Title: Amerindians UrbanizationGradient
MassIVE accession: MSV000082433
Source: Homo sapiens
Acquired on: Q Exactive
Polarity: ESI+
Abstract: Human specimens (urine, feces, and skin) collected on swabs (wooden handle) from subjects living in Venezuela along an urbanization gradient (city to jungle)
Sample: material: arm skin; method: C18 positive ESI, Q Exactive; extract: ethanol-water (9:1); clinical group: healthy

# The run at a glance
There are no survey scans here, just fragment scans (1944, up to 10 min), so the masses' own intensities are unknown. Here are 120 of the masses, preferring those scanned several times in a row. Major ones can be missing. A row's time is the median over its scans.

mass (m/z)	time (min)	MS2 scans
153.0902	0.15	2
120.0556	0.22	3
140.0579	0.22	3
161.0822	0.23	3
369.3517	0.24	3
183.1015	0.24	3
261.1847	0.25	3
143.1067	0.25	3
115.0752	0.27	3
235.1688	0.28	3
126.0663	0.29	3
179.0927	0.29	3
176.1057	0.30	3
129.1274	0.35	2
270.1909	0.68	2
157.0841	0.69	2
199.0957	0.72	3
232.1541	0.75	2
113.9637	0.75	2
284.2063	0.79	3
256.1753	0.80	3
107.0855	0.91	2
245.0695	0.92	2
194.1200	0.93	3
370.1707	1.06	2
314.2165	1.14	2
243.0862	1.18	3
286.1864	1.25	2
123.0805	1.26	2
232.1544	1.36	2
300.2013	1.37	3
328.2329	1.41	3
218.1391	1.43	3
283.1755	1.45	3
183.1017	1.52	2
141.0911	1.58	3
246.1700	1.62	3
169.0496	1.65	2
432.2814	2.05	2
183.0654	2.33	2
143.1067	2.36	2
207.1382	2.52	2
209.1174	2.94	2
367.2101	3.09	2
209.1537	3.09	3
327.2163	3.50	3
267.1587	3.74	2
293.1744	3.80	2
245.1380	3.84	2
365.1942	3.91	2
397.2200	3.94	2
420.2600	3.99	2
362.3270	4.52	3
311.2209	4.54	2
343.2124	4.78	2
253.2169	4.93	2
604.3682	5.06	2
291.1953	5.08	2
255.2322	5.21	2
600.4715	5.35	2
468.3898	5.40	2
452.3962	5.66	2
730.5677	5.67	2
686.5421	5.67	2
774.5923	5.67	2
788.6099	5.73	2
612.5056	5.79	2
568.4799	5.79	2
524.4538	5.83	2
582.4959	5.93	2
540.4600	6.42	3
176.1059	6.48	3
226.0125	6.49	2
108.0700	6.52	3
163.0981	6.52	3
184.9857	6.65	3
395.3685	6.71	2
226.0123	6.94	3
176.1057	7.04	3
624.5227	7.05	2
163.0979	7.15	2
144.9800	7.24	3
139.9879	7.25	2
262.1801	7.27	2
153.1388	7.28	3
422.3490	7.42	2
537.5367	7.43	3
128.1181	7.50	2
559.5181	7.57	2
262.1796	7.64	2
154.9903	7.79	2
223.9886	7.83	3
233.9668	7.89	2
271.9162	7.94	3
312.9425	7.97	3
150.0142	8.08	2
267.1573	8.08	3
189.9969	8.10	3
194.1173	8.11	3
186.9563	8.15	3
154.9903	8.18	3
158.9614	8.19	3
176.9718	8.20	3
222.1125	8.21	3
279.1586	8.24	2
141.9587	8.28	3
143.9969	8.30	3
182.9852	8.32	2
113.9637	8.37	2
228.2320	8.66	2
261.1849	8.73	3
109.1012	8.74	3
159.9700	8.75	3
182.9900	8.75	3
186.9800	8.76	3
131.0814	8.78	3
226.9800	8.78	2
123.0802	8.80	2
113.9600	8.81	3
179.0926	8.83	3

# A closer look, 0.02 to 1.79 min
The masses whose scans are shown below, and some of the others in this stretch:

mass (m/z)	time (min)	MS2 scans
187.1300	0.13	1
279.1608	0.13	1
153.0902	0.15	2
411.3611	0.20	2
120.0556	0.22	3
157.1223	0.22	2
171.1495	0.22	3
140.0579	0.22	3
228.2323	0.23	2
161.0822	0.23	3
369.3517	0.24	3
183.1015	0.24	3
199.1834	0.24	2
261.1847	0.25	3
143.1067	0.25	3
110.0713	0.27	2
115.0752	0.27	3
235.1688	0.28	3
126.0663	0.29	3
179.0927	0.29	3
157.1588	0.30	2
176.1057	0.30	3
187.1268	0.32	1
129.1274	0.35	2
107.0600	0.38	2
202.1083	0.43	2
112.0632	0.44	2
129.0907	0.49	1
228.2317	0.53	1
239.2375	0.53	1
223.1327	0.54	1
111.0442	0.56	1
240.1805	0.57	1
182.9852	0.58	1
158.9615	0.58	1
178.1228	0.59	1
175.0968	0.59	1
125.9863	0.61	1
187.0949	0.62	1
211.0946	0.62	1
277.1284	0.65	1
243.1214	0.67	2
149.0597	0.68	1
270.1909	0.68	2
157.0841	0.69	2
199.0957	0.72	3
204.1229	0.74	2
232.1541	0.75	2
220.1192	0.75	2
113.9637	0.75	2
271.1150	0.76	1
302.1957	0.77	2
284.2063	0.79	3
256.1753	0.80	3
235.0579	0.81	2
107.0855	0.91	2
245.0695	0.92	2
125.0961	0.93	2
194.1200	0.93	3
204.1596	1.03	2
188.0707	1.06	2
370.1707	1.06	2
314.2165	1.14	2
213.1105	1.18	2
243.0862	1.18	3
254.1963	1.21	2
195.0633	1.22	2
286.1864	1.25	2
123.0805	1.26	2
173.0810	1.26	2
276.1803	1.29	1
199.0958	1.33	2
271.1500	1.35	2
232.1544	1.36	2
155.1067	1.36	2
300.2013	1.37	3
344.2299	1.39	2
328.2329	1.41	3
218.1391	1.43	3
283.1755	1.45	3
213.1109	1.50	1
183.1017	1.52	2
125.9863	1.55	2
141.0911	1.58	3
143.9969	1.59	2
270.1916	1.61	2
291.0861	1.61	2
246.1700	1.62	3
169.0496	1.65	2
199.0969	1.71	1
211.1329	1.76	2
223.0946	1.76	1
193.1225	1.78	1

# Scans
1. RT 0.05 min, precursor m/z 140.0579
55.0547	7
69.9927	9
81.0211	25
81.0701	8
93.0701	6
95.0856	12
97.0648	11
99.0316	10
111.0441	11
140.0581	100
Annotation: By mass alone: 111.0441 C6H7O2+. No confident formula. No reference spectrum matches.

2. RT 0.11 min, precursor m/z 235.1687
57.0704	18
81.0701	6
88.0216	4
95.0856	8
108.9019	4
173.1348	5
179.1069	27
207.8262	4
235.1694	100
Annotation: [M+H]+ of C15H22O2; a weak lead is 3,5-Ditert-butyl-4-hydroxybenzaldehyde, CC(C)(C)c1cc(C=O)cc(C(C)(C)C)c1O or something close to it.
Chance of each structure for C15H22O2 [M+H]+:
42% 3,5-Ditert-butyl-4-hydroxybenzaldehyde, CC(C)(C)c1cc(C=O)cc(C(C)(C)C)c1O
6% 3,5-Di-tert-butylsalicylaldehyde, CC(C)(C)c1cc(C=O)c(O)c(C(C)(C)C)c1
52% none of these
Assigned peaks:
235.1694 C15H23O2+ (precursor)
179.1069 C11H15O2+
95.0856 C7H11+
81.0701 C6H9+
57.0704 C4H9+

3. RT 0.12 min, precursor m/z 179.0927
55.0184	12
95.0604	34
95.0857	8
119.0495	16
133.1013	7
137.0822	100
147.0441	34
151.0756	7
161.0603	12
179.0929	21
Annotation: Ion C8H11N4O+, likely [M+H]+ of C8H10N4O; structure open. This scan alone may not settle the call.
Assigned peaks:
179.0929 C8H11N4O+ (precursor)
137.0822 C6H9N4+
95.0604 C5H7N2+
55.0184 C3H3O+

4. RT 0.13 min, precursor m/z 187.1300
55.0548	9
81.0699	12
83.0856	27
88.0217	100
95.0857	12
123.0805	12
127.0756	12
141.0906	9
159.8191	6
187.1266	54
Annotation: By mass alone: 127.0756 C7H11O2+. No confident formula. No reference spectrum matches.

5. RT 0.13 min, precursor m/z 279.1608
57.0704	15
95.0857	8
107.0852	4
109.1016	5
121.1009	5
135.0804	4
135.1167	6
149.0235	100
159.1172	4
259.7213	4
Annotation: Ion C16H23O4+, likely [M+H]+ of C16H22O4; structure open.
Assigned peaks:
149.0235 C8H5O3+
135.1167 C10H15+
121.1009 C9H13+
109.1016 C8H13+
107.0852 C8H11+
95.0857 C7H11+
57.0704 C4H9+

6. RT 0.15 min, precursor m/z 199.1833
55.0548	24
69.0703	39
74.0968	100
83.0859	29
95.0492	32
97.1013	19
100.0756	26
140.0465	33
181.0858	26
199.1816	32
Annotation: No confident formula. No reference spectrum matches.

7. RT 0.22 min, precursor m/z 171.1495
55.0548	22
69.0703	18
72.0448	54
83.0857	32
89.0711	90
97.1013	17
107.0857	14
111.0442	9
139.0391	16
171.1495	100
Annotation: [M+H]+ of C9H18N2O; a weak lead is 3-Cyclohexyl-1,1-dimethylurea, CN(C)C(=O)NC1CCCCC1 or something close to it.
Chance of each structure for C9H18N2O [M+H]+:
30% 3-Cyclohexyl-1,1-dimethylurea, CN(C)C(=O)NC1CCCCC1
70% none of these
Assigned peaks:
171.1495 C9H19N2O+ (precursor)
107.0857 C8H11+
97.1013 C7H13+
89.0711 C3H9N2O+
83.0857 C6H11+
72.0448 C3H6NO+
69.0703 C5H9+
55.0548 C4H7+

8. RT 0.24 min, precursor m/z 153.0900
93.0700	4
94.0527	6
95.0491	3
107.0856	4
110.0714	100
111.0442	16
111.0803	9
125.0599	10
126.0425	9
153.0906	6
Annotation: Ion C9H13O2+, likely [M+H]+ of C9H12O2; structure open.

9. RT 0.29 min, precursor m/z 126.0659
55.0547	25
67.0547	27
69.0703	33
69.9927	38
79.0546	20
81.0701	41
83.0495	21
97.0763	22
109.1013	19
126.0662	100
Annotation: Composition C5H8N3O+; not identified further. This scan alone may not settle the call.

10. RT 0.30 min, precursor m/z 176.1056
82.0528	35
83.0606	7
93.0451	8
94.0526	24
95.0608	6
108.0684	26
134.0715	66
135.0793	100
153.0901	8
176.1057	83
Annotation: By mass alone: 134.0715 C7H8N3+. No confident formula. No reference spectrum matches.

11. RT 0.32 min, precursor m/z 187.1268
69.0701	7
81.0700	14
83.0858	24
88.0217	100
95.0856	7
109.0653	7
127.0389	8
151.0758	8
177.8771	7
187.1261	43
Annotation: Tentatively 3-cyclohexyl-1,1-dimethylthiourea, CN(C)C(=S)NC1CCCCC1 (C9H18N2S, [M+H]+).
Chance of each structure for C9H18N2S [M+H]+:
62% 3-cyclohexyl-1,1-dimethylthiourea, CN(C)C(=S)NC1CCCCC1
38% none of these
Assigned peaks:
187.1261 C9H19N2S+ (precursor)
95.0856 C7H11+
88.0217 C3H6NS+
83.0858 C6H11+
81.0700 C6H9+
69.0701 C5H9+

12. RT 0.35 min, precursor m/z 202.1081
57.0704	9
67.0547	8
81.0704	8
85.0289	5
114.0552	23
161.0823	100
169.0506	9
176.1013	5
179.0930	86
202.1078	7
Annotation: Composition C10H12N5+; not identified further. Some main peaks are unassigned, so the spectrum may be mixed.

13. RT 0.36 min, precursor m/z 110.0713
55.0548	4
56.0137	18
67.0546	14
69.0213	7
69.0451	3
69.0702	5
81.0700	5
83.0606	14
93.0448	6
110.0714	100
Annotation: Ion C5H8N3+, likely [M+H]+ of C5H7N3; structure open.

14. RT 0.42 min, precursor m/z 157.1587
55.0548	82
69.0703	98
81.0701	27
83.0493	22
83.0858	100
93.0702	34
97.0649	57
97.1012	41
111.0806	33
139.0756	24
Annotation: Ion C10H21O+, likely [M+H]+ of C10H20O; structure open.
Assigned peaks:
97.1012 C7H13+
83.0858 C6H11+
81.0701 C6H9+
69.0703 C5H9+
55.0548 C4H7+

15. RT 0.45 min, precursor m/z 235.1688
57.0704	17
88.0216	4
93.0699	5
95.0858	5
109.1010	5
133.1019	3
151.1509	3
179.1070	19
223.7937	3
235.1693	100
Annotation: Likely 3,5-Ditert-butyl-4-hydroxybenzaldehyde, CC(C)(C)c1cc(C=O)cc(C(C)(C)C)c1O or a close isomer (C15H22O2, [M+H]+).
Chance of each structure for C15H22O2 [M+H]+:
49% 3,5-Ditert-butyl-4-hydroxybenzaldehyde, CC(C)(C)c1cc(C=O)cc(C(C)(C)C)c1O
9% 3,5-Di-tert-butylsalicylaldehyde, CC(C)(C)c1cc(C=O)c(O)c(C(C)(C)C)c1
42% none of these
Assigned peaks:
235.1693 C15H23O2+ (precursor)
179.1070 C11H15O2+
133.1019 C10H13+
109.1010 C8H13+
95.0858 C7H11+
93.0699 C7H9+
57.0704 C4H9+

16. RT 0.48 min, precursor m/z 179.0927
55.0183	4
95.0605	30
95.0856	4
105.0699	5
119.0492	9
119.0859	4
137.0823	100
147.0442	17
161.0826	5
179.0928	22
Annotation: Ion C8H11N4O+, likely [M+H]+ of C8H10N4O; structure open. This scan alone may not settle the call.
Assigned peaks:
179.0928 C8H11N4O+ (precursor)
161.0826 C8H9N4+
137.0823 C6H9N4+
95.0605 C5H7N2+

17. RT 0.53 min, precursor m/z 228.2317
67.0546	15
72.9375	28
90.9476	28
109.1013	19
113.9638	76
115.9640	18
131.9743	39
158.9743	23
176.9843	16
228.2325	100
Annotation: Composition C14H30NO+; not identified further. This scan alone may not settle the call. Some main peaks are unassigned, so the spectrum may be mixed.

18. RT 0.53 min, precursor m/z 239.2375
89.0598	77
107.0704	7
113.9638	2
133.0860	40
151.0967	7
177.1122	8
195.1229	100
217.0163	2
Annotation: Composition C16H31O+; not identified further. This scan alone may not settle the call. Some main peaks are unassigned, so the spectrum may be mixed.

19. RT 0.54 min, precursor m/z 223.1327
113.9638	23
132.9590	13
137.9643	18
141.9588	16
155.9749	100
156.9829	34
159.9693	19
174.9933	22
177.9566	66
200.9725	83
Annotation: Likely inorganic or metal-containing ion.

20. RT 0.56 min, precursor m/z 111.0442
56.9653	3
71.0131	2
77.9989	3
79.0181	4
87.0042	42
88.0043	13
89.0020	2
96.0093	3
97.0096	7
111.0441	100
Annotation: Composition C6H7O2+; not identified further. This scan alone may not settle the call.

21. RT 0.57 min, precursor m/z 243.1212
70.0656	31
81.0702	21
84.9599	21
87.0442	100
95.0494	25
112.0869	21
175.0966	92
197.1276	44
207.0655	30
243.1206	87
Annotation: By mass alone: 112.0869 C5H10N3+, 95.0494 C6H7O+, 87.0442 C4H7O2+, 81.0702 C6H9+, 70.0656 C4H8N+. Often a marker: 70.0656 (proline immonium); isomers are possible. No confident formula. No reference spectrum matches.

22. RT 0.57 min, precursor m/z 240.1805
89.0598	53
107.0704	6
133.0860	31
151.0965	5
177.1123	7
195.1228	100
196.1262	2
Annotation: [M+NH4]+ of C10H22O5, probably 3,6,9,12-Tetraoxatetradecan-1-ol, CCOCCOCCOCCOCCO. Likely class: Organooxygen compounds.
Chance of each structure for C10H22O5 [M+NH4]+:
73% 3,6,9,12-Tetraoxatetradecan-1-ol, CCOCCOCCOCCOCCO
27% none of these
Assigned peaks:
195.1228 C8H19O5+
177.1123 C8H17O4+
151.0965 C6H15O4+ from *OCCOCCOCCO
107.0704 C4H11O3+ from *OCCOCCO
89.0598 C4H9O2+

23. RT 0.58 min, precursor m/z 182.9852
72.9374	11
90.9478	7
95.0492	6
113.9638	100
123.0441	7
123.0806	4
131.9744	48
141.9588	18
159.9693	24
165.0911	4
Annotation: Probably not a sample metabolite as such: iron adduct ion, FeC5H7N2O2+.

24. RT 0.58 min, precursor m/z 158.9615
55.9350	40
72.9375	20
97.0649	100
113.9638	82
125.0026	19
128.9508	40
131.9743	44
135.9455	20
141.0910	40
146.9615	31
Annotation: Likely salt cluster ion.

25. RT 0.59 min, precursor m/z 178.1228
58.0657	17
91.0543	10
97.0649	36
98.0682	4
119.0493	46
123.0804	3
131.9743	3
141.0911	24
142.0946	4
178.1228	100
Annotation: Tentatively trimethyl(phenacyl)azanium, C[N+](C)(C)CC(=O)c1ccccc1 (C11H16NO, [M]+).
Chance of each structure for C11H16NO [M]+:
69% trimethyl(phenacyl)azanium, C[N+](C)(C)CC(=O)c1ccccc1
31% none of these
Assigned peaks:
178.1228 C11H16NO+ (precursor)
123.0804 C8H11O+
119.0493 C8H7O+
97.0649 C6H9O+
91.0543 C7H7+
58.0657 C3H8N+

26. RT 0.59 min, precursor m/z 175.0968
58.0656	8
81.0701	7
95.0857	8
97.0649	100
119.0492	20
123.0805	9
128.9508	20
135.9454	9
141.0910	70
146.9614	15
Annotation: Ion C8H15O4+, likely [M+H]+ of C8H14O4; structure open.

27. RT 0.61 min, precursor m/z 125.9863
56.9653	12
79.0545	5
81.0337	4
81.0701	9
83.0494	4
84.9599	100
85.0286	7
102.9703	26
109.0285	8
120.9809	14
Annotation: Probably not a sample metabolite as such: calcium adduct ion, CaC3H4NO2+.

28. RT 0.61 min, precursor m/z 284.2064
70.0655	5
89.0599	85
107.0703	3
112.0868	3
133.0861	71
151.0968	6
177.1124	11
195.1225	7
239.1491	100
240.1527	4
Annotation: Tentatively 3,6,9,12,15-Pentaoxaheptadecan-1-ol, CCOCCOCCOCCOCCOCCO (C12H26O6, [M+NH4]+). Likely class: Organooxygen compounds.
Chance of each structure for C12H26O6 [M+NH4]+:
55% 3,6,9,12,15-Pentaoxaheptadecan-1-ol, CCOCCOCCOCCOCCOCCO
45% none of these
Assigned peaks:
239.1491 C10H23O6+
195.1225 C8H19O5+
151.0968 C6H15O4+
133.0861 C6H13O3+
89.0599 C4H9O2+

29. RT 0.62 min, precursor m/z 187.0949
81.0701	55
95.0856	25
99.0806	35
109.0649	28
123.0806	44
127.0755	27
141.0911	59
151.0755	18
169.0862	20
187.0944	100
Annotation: By mass alone: 141.0911 C8H13O2+, 127.0755 C7H11O2+, 123.0806 C8H11O+, 109.0649 C7H9O+, 99.0806 C6H11O+, 95.0856 C7H11+, 81.0701 C6H9+. No confident formula. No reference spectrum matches.

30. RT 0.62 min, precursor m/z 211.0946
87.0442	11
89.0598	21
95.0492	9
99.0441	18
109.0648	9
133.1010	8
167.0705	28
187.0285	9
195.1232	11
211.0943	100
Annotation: Tentative composition C9H16NaO4+.
Assigned peaks:
211.0943 C9H16NaO4+ (precursor)
109.0648 C7H9O+
99.0441 C5H7O2+
95.0492 C6H7O+
89.0598 C4H9O2+
87.0442 C4H7O2+

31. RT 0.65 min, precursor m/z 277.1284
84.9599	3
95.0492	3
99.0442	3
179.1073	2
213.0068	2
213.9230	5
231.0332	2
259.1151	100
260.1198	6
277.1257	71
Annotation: Tentative composition C10H22NaO7+.
Assigned peaks:
277.1257 C10H22NaO7+ (precursor)
259.1151 C10H20NaO6+

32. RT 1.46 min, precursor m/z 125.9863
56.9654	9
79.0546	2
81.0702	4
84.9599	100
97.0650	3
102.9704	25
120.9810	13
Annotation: Probably not a sample metabolite as such: calcium adduct ion, CaC3H4NO2+.

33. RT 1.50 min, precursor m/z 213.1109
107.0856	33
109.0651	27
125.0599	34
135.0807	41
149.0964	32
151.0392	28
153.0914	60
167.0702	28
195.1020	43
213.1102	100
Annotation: Tentative composition C9H18NaO4+. This spectrum alone may not be enough to confirm it.
Assigned peaks:
213.1102 C9H18NaO4+ (precursor)
153.0914 C9H13O2+
135.0807 C9H11O+
125.0599 C7H9O2+
109.0651 C7H9O+
107.0856 C8H11+

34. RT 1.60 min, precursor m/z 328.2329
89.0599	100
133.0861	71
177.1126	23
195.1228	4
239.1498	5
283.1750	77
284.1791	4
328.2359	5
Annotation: Tentatively CCOCCOCCOCCOCCOCCOCCO (C14H30O7, [M+NH4]+). Likely class: Organooxygen compounds.
Chance of each structure for C14H30O7 [M+NH4]+:
63% CCOCCOCCOCCOCCOCCOCCO
37% none of these
Assigned peaks:
328.2359 C14H34NO7+ (precursor)
283.1750 C12H27O7+
239.1498 C10H23O6+
195.1228 C8H19O5+
177.1126 C8H17O4+
133.0861 C6H13O3+
89.0599 C4H9O2+

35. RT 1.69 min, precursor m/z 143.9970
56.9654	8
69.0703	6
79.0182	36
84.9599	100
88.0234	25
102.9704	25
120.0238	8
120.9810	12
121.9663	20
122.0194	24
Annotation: Likely inorganic or metal-containing ion. This scan alone may not settle the call.

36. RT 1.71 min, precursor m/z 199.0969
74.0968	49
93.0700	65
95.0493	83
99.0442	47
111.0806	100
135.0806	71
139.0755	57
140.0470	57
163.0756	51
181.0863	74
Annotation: Ion C10H15O4+, likely [M+H]+ of C10H14O4; structure open.
Assigned peaks:
181.0863 C10H13O3+
163.0756 C10H11O2+
140.0470 C7H8O3+•
139.0755 C8H11O2+
135.0806 C9H11O+
111.0806 C7H11O+
99.0442 C5H7O2+
95.0493 C6H7O+
93.0700 C7H9+

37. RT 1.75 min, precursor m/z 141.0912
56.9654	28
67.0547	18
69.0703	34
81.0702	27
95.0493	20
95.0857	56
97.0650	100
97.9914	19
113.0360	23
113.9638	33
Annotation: Ion C8H13O2+, likely [M+H]+ of C8H12O2; structure open.
Assigned peaks:
97.0650 C6H9O+
95.0857 C7H11+
95.0493 C6H7O+
81.0702 C6H9+
69.0703 C5H9+
67.0547 C5H7+

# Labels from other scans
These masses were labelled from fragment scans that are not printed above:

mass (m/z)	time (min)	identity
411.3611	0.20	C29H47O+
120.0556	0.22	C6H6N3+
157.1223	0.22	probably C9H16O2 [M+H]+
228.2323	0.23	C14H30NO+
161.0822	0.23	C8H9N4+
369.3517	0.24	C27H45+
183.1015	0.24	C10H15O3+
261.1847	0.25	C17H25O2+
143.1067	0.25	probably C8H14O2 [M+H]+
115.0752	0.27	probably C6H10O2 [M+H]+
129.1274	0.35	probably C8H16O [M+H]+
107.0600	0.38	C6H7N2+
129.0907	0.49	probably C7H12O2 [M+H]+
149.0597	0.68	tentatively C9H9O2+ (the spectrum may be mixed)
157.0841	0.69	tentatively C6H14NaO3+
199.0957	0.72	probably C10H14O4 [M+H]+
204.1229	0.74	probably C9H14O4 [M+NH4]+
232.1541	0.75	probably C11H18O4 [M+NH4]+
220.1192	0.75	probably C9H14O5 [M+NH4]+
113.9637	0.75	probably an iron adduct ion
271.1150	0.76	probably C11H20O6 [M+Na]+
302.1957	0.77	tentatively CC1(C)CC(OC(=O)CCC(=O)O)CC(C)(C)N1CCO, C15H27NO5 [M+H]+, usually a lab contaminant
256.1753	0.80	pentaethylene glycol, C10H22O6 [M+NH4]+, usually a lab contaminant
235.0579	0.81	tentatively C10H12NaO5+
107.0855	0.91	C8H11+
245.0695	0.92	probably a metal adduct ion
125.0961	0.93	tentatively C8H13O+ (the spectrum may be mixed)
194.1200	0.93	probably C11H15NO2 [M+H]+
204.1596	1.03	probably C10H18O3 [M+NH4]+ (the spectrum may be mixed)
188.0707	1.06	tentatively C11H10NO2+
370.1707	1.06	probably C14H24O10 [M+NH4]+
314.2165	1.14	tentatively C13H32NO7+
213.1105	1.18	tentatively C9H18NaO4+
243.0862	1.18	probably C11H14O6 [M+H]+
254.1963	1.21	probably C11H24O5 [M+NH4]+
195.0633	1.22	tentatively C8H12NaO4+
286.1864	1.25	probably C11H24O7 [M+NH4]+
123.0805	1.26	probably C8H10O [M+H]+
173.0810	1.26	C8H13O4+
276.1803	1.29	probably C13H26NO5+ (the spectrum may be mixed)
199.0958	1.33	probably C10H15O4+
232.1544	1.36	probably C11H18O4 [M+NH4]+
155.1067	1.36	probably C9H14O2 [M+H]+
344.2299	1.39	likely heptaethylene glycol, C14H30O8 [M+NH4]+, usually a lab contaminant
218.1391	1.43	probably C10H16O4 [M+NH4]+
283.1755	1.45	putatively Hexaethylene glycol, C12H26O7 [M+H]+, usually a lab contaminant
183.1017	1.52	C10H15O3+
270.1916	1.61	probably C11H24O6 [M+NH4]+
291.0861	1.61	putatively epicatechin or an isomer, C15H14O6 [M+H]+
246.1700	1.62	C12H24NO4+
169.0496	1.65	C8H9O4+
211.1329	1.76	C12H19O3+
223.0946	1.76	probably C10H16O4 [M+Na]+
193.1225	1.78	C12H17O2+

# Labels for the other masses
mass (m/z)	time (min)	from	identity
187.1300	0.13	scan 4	not assigned
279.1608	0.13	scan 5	probably C16H22O4 [M+H]+
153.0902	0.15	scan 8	probably C9H12O2 [M+H]+
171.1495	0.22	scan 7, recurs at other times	tentatively 3-Cyclohexyl-1,1-dimethylurea or an isomer, C9H18N2O [M+H]+ (perhaps background, or a peak's tail)
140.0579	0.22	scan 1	not assigned
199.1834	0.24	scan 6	not assigned
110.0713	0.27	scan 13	probably C5H7N3 [M+H]+
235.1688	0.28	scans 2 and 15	likely 3,5-Ditert-butyl-4-hydroxybenzaldehyde or an isomer, C15H22O2 [M+H]+, usually a lab contaminant
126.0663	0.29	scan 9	probably C5H8N3O+
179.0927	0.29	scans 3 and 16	probably C8H10N4O [M+H]+
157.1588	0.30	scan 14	probably C10H20O [M+H]+
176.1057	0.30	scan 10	not assigned
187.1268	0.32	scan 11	tentatively 3-cyclohexyl-1,1-dimethylthiourea, C9H18N2S [M+H]+
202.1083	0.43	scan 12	probably C10H12N5+ (the spectrum may be mixed)
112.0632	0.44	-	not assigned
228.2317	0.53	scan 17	probably C14H30NO+ (the spectrum may be mixed)
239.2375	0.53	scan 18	probably C16H31O+ (the spectrum may be mixed)
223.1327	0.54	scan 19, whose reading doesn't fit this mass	not assigned
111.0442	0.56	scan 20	probably C6H7O2+
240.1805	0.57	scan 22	likely 3,6,9,12-Tetraoxatetradecan-1-ol, C10H22O5 [M+NH4]+, usually a lab contaminant
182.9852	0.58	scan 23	probably an iron adduct ion
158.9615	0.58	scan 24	probably a salt cluster ion
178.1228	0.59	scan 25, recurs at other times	tentatively trimethyl(phenacyl)azanium, C11H16NO [M]+ (perhaps background, or a peak's tail)
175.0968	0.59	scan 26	probably C8H14O4 [M+H]+
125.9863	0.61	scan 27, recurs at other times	probably a calcium adduct ion (perhaps background, or a peak's tail)
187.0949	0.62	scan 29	not assigned
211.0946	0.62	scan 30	tentatively C9H16NaO4+
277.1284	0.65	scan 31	tentatively C10H22NaO7+
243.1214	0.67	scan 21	not assigned
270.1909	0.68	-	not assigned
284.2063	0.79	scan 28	tentatively 3,6,9,12,15-Pentaoxaheptadecan-1-ol, C12H26O6 [M+NH4]+, usually a lab contaminant
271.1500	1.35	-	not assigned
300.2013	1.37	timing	probably [M+NH4]+ of the molecule that gives 283.1755 (putatively Hexaethylene glycol), usually a lab contaminant
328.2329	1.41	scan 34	tentatively CCOCCOCCOCCOCCOCCOCCO, C14H30O7 [M+NH4]+, usually a lab contaminant
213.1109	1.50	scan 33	tentatively C9H18NaO4+
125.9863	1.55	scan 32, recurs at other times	probably a calcium adduct ion (perhaps background, or a peak's tail)
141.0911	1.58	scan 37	probably C8H12O2 [M+H]+
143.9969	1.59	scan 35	probably an inorganic or metal-containing ion
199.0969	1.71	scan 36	probably C10H14O4 [M+H]+

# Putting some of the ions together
- At 1.45 min, 2 masses probably come from one molecule, putatively Hexaethylene glycol (C12H26O7), usually a lab contaminant: 283.1755 [M+H]+ and 300.2013 [M+NH4]+.